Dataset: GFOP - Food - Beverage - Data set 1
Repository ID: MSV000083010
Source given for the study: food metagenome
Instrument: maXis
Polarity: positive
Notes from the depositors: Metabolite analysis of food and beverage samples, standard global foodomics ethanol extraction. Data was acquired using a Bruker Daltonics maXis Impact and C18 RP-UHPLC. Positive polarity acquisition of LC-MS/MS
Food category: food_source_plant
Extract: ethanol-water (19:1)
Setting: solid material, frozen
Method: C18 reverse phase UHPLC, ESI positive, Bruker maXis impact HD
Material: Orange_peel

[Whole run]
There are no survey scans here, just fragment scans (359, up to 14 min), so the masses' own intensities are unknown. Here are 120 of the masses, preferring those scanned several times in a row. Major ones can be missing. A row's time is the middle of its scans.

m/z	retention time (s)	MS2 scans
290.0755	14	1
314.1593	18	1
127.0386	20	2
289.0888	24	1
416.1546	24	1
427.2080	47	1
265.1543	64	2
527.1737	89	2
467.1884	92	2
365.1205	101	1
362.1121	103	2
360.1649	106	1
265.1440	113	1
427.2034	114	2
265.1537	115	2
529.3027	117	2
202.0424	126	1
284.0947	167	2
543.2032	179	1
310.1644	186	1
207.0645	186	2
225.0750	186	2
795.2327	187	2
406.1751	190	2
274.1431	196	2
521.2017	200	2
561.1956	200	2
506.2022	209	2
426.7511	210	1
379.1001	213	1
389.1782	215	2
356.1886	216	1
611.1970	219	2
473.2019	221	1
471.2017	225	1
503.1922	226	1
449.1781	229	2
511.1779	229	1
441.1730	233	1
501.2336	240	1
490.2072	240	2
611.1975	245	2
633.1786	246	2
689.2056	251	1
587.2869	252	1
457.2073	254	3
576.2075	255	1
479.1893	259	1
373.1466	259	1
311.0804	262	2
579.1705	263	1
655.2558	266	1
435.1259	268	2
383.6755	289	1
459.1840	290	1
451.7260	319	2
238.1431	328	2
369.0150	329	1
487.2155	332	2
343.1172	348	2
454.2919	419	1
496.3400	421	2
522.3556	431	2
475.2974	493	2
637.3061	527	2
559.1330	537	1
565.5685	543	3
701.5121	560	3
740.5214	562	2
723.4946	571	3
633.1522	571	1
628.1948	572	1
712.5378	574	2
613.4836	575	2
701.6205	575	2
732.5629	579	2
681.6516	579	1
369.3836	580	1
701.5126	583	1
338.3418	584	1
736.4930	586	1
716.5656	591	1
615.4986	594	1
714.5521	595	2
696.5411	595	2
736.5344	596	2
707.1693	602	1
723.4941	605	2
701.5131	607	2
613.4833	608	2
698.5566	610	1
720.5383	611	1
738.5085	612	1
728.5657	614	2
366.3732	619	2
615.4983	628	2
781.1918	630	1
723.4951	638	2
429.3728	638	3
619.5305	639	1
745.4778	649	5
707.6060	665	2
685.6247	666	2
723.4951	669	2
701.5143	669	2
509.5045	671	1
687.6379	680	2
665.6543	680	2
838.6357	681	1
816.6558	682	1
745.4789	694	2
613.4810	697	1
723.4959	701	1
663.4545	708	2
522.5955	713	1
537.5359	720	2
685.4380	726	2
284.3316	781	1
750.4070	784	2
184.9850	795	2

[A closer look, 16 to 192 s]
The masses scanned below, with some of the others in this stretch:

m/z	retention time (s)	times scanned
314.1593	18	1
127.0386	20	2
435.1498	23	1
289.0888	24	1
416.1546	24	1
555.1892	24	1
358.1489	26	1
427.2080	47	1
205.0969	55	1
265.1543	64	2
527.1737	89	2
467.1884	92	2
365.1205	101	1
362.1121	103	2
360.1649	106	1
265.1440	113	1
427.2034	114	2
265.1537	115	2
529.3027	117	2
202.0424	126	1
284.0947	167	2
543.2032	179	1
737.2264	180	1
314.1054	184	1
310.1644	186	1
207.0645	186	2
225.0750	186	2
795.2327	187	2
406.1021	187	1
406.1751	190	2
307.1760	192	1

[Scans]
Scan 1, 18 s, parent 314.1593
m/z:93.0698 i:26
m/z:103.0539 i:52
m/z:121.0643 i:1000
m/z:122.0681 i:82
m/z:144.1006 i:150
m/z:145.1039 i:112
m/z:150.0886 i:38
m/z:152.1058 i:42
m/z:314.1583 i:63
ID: Likely formula C15H23NO6 ([M+H]+, ion C15H24NO6+).
Candidates for C15H23NO6 [M+H]+, with the chance of each: CNCCc1ccc(OC2OC(CO)C(O)C(O)C2O)cc1 (in silico) (19%) | none of these (81%)
Annotated peaks: 314.1583 = C15H24NO6+ (precursor) | 152.1058 = C9H14NO+ | 144.1006 = C7H14NO2+ | 121.0643 = C8H9O+ | 103.0539 = C8H7+

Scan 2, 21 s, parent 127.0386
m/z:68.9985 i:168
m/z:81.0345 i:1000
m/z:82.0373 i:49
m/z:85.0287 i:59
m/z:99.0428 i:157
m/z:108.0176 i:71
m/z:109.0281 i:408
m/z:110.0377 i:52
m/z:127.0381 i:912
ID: Ion formula C6H7O3+; adduct and structure open. This scan alone may not settle the call.

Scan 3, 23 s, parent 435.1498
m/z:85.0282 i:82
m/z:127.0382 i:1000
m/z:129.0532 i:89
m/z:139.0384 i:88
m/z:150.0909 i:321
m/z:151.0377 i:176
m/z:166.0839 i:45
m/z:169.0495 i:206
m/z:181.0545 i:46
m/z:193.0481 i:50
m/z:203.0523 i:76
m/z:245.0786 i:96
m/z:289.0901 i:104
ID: Likely formula C18H26O12 ([M+H]+, ion C18H27O12+). Class: Organooxygen compounds.
Candidates for C18H26O12 [M+H]+, with the chance of each: CC1OC(OCC2OC(Oc3cc(O)cc(O)c3)C(O)C(O)C2O)C(O)C(O)C1O (in silico) (17%) | none of these (83%)
Annotated peaks: 289.0901 = C12H17O8+ | 193.0481 = C10H9O4+ | 169.0495 = C8H9O4+ | 151.0377 = C8H7O3+ | 139.0384 = C7H7O3+ | 129.0532 = C6H9O3+ | 127.0382 = C6H7O3+ | 85.0282 = C4H5O2+

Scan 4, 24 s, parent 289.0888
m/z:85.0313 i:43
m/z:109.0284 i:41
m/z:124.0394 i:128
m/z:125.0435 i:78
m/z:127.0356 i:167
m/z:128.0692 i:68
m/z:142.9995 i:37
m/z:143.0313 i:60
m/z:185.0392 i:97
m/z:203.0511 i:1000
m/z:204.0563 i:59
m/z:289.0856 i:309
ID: Likely formula C10H18O8 ([M+Na]+, ion C10H18NaO8+). Class: Organooxygen compounds.
Candidates for C10H18O8 [M+Na]+, with the chance of each: CC(C)(OC1OC(CO)C(O)C(O)C1O)C(=O)O (46%) | CC(C)(O)C(=O)OC1OC(CO)C(O)C(O)C1O (in silico) (4%) | none of these (50%)
Annotated peaks: 289.0856 = C10H18NaO8+ (precursor) | 203.0511 = C6H12NaO6+ | 143.0313 = C4H8NaO4+ | 127.0356 = C4H8NaO3+ | 125.0435 = C3H9O5+ | 109.0284 = C6H5O2+

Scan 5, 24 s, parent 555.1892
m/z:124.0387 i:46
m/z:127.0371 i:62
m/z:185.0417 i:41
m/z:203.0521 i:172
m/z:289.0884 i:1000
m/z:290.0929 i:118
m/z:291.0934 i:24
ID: Appears at about the same time as scan 4, and together they fit one molecule, C10H18O8, as [M+Na]+ there and [2M+Na]+ here. That would make the ion C20H36NaO16+.
Annotated peaks: 289.0884 = C10H18NaO8+ | 203.0521 = C6H12NaO6+ | 185.0417 = C6H10NaO5+ | 127.0371 = C4H8NaO3+

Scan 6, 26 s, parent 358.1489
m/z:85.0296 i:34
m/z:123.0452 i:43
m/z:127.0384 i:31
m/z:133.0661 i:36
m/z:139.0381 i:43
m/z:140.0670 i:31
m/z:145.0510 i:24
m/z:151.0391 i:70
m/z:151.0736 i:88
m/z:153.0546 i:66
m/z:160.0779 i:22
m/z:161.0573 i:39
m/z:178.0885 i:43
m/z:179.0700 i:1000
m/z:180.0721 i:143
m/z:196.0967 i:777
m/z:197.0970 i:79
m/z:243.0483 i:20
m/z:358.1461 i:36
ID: Best ion formula, uncertain: C16H24NO8+.
Annotated peaks: 358.1461 = C16H24NO8+ (precursor) | 196.0967 = C10H14NO3+ | 179.0700 = C10H11O3+ | 153.0546 = C8H9O3+ | 151.0391 = C8H7O3+ | 139.0381 = C7H7O3+

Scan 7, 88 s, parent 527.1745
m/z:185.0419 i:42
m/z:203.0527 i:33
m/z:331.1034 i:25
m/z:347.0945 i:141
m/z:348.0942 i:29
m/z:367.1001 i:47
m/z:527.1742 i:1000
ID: Best ion formula, uncertain: C22H32NaO13+.
Annotated peaks: 527.1742 = C22H32NaO13+ (precursor) | 331.1034 = C14H19O9+ | 203.0527 = C6H12NaO6+ | 185.0419 = C6H10NaO5+

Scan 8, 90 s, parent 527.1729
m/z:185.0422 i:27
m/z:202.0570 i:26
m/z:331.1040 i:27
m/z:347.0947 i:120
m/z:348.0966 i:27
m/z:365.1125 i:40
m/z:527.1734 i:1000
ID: Likely formula C22H32O13 ([M+Na]+, ion C22H32NaO13+). Class: Organooxygen compounds.
Annotated peaks: 527.1734 = C22H32NaO13+ (precursor) | 185.0422 = C6H10NaO5+

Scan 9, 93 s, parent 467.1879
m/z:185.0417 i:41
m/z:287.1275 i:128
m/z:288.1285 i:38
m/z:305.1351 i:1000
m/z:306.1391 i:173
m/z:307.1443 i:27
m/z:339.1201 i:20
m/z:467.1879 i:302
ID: Likely formula C21H32O10 ([M+Na]+, ion C21H32NaO10+).
Annotated peaks: 467.1879 = C21H32NaO10+ (precursor) | 305.1351 = C15H22NaO5+ | 185.0417 = C6H10NaO5+

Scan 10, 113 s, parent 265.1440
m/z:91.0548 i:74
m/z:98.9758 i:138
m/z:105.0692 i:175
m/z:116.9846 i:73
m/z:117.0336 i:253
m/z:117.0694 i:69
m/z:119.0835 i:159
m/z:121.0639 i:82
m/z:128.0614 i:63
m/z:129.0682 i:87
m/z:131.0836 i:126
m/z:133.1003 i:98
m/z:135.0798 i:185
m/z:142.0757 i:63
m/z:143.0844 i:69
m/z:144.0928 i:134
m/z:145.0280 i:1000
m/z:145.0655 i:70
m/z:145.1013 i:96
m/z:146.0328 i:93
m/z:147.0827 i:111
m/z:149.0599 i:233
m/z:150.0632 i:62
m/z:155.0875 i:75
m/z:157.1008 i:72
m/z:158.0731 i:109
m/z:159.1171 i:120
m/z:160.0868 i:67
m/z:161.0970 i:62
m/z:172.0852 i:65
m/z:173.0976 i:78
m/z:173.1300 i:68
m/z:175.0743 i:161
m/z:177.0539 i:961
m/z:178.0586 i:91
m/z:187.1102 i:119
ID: Likely formula C15H20O4 ([M+H]+, ion C15H21O4+).
Annotated peaks: 187.1102 = C13H15O+ | 177.0539 = C10H9O3+ | 175.0743 = C11H11O2+ | 159.1171 = C12H15+ | 158.0731 = C11H10O+• | 157.1008 = C12H13+ | 149.0599 = C9H9O2+ | 145.1013 = C11H13+ | 145.0655 = C10H9O+ | 145.0280 = C9H5O2+ | 144.0928 = C11H12+• | 143.0844 = C11H11+ | 135.0798 = C9H11O+ | 133.1003 = C10H13+ | 121.0639 = C8H9O+ | 117.0694 = C9H9+ | 117.0336 = C8H5O+ | 105.0692 = C8H9+ | 91.0548 = C7H7+

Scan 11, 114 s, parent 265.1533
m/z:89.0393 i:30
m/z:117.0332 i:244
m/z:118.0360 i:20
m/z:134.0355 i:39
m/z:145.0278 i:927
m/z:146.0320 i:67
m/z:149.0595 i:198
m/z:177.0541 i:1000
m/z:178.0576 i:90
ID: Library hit: Feruloylputrescine; C14H20N2O3; [M+H]+; COc1cc(C=CC(=O)NCCCCN)ccc1O. Class: Phenylpropanoids and polyketides / Cinnamic acids and derivatives.
Annotated peaks: 177.0541 = C10H9O3+ feruloyl acylium | 149.0595 = C9H9O2+ | 145.0278 = C9H5O2+ | 117.0332 = C8H5O+ | 89.0393 = C7H5+

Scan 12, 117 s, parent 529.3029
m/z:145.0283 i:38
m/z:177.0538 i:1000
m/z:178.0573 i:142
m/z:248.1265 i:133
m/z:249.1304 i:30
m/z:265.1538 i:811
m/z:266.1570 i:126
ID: Comes out with scan 11, and the two masses fit one molecule, C14H20N2O3, as [M+H]+ there and [2M+H]+ here. So this ion is probably C28H41N4O6+.
Annotated peaks: 265.1538 = C14H21N2O3+ | 248.1265 = C14H18NO3+ | 177.0538 = C10H9O3+

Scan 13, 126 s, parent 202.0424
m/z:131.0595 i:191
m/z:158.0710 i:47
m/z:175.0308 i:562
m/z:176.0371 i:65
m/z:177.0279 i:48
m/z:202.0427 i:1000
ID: [M+H]+, C10H7N3S, c1ccc2[nH]c(-c3cscn3)nc2c1, Thiabendazole [level 2]. (Organoheterocyclic compounds > Benzimidazoles).
Annotated peaks: 202.0427 = C10H8N3S+ (precursor) | 175.0308 = C9H7N2S+ | 158.0710 = C9H8N3+ | 131.0595 = C8H7N2+

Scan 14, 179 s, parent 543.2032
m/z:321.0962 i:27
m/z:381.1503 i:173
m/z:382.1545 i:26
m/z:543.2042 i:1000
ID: Best ion formula, uncertain: C23H36NaO13+.
Annotated peaks: 543.2042 = C23H36NaO13+ (precursor) | 381.1503 = C17H26NaO8+

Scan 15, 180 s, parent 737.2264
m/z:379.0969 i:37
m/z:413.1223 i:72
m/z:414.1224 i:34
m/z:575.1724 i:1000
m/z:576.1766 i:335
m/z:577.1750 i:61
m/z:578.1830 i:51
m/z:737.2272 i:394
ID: Likely formula C32H42O18 ([M+Na]+, ion C32H42NaO18+).
Annotated peaks: 737.2272 = C32H42NaO18+ (precursor) | 575.1724 = C26H32NaO13+

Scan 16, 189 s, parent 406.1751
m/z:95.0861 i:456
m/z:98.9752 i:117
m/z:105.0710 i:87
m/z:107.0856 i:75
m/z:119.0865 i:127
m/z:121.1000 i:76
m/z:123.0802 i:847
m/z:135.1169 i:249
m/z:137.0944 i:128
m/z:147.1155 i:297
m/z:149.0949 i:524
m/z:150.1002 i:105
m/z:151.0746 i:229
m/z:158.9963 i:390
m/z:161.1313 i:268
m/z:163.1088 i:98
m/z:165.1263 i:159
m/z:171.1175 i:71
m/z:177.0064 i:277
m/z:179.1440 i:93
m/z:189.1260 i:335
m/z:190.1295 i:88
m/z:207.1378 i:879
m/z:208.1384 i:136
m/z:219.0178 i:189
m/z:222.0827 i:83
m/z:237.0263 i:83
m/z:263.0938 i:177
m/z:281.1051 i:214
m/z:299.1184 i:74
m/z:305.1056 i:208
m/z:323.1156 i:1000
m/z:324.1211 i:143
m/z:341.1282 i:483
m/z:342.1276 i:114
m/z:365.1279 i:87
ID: Fragments with one fitting formula: 171.1175 C13H15+, 135.1169 C10H15+, 107.0856 C8H11+, 95.0861 C7H11+. No confident formula. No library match.

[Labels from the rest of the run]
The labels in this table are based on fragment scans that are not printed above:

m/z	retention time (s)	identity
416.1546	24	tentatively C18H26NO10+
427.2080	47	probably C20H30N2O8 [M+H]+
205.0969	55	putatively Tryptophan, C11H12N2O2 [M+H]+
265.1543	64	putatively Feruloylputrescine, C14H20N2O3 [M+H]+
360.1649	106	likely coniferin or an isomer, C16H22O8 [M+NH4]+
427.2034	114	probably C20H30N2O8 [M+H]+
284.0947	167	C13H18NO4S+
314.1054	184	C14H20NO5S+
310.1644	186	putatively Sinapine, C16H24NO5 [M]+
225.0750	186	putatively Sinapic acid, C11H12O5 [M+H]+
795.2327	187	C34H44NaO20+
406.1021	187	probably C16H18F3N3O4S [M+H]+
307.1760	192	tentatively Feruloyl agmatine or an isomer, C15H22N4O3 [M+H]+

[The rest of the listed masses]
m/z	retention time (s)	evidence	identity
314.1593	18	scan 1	probably C15H23NO6 [M+H]+
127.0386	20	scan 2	probably C6H7O3+
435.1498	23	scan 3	probably C18H26O12 [M+H]+
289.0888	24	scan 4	probably C10H18O8 [M+Na]+
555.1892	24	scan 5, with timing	probably [2M+Na]+ of the molecule that gives 289.0888 (C10H18O8)
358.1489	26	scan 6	tentatively C16H24NO8+
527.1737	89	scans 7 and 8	probably C22H32O13 [M+Na]+
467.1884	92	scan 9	probably C21H32O10 [M+Na]+
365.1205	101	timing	probably [M+Na]+ of the molecule that gives 360.1649 (likely coniferin or an isomer)
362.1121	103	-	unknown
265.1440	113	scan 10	probably C15H20O4 [M+H]+
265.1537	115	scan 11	putatively Feruloylputrescine, C14H20N2O3 [M+H]+
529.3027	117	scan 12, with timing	probably [2M+H]+ of the molecule that gives 265.1537 (putatively Feruloylputrescine)
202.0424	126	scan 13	putatively Thiabendazole, C10H7N3S [M+H]+
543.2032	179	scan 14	tentatively C23H36NaO13+
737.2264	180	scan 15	probably C32H42O18 [M+Na]+
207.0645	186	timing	probably [M+H-H2O]+ of the molecule that gives 225.0750 (putatively Sinapic acid)
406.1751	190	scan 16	unknown

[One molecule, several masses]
- At 24 s, 2 masses probably come from one molecule, C10H18O8: 289.0888 [M+Na]+ and 555.1892 [2M+Na]+.
- At 106 s, 2 masses probably come from one molecule, likely coniferin or an isomer (C16H22O8): 360.1649 [M+NH4]+ and 365.1205 [M+Na]+.
- At 115 s, 2 masses probably come from one molecule, putatively Feruloylputrescine (C14H20N2O3): 265.1537 [M+H]+ and 529.3027 [2M+H]+.
- At 186 s, 2 masses probably come from one molecule, putatively Sinapic acid (C11H12O5): 225.0750 [M+H]+ and 207.0645 [M+H-H2O]+.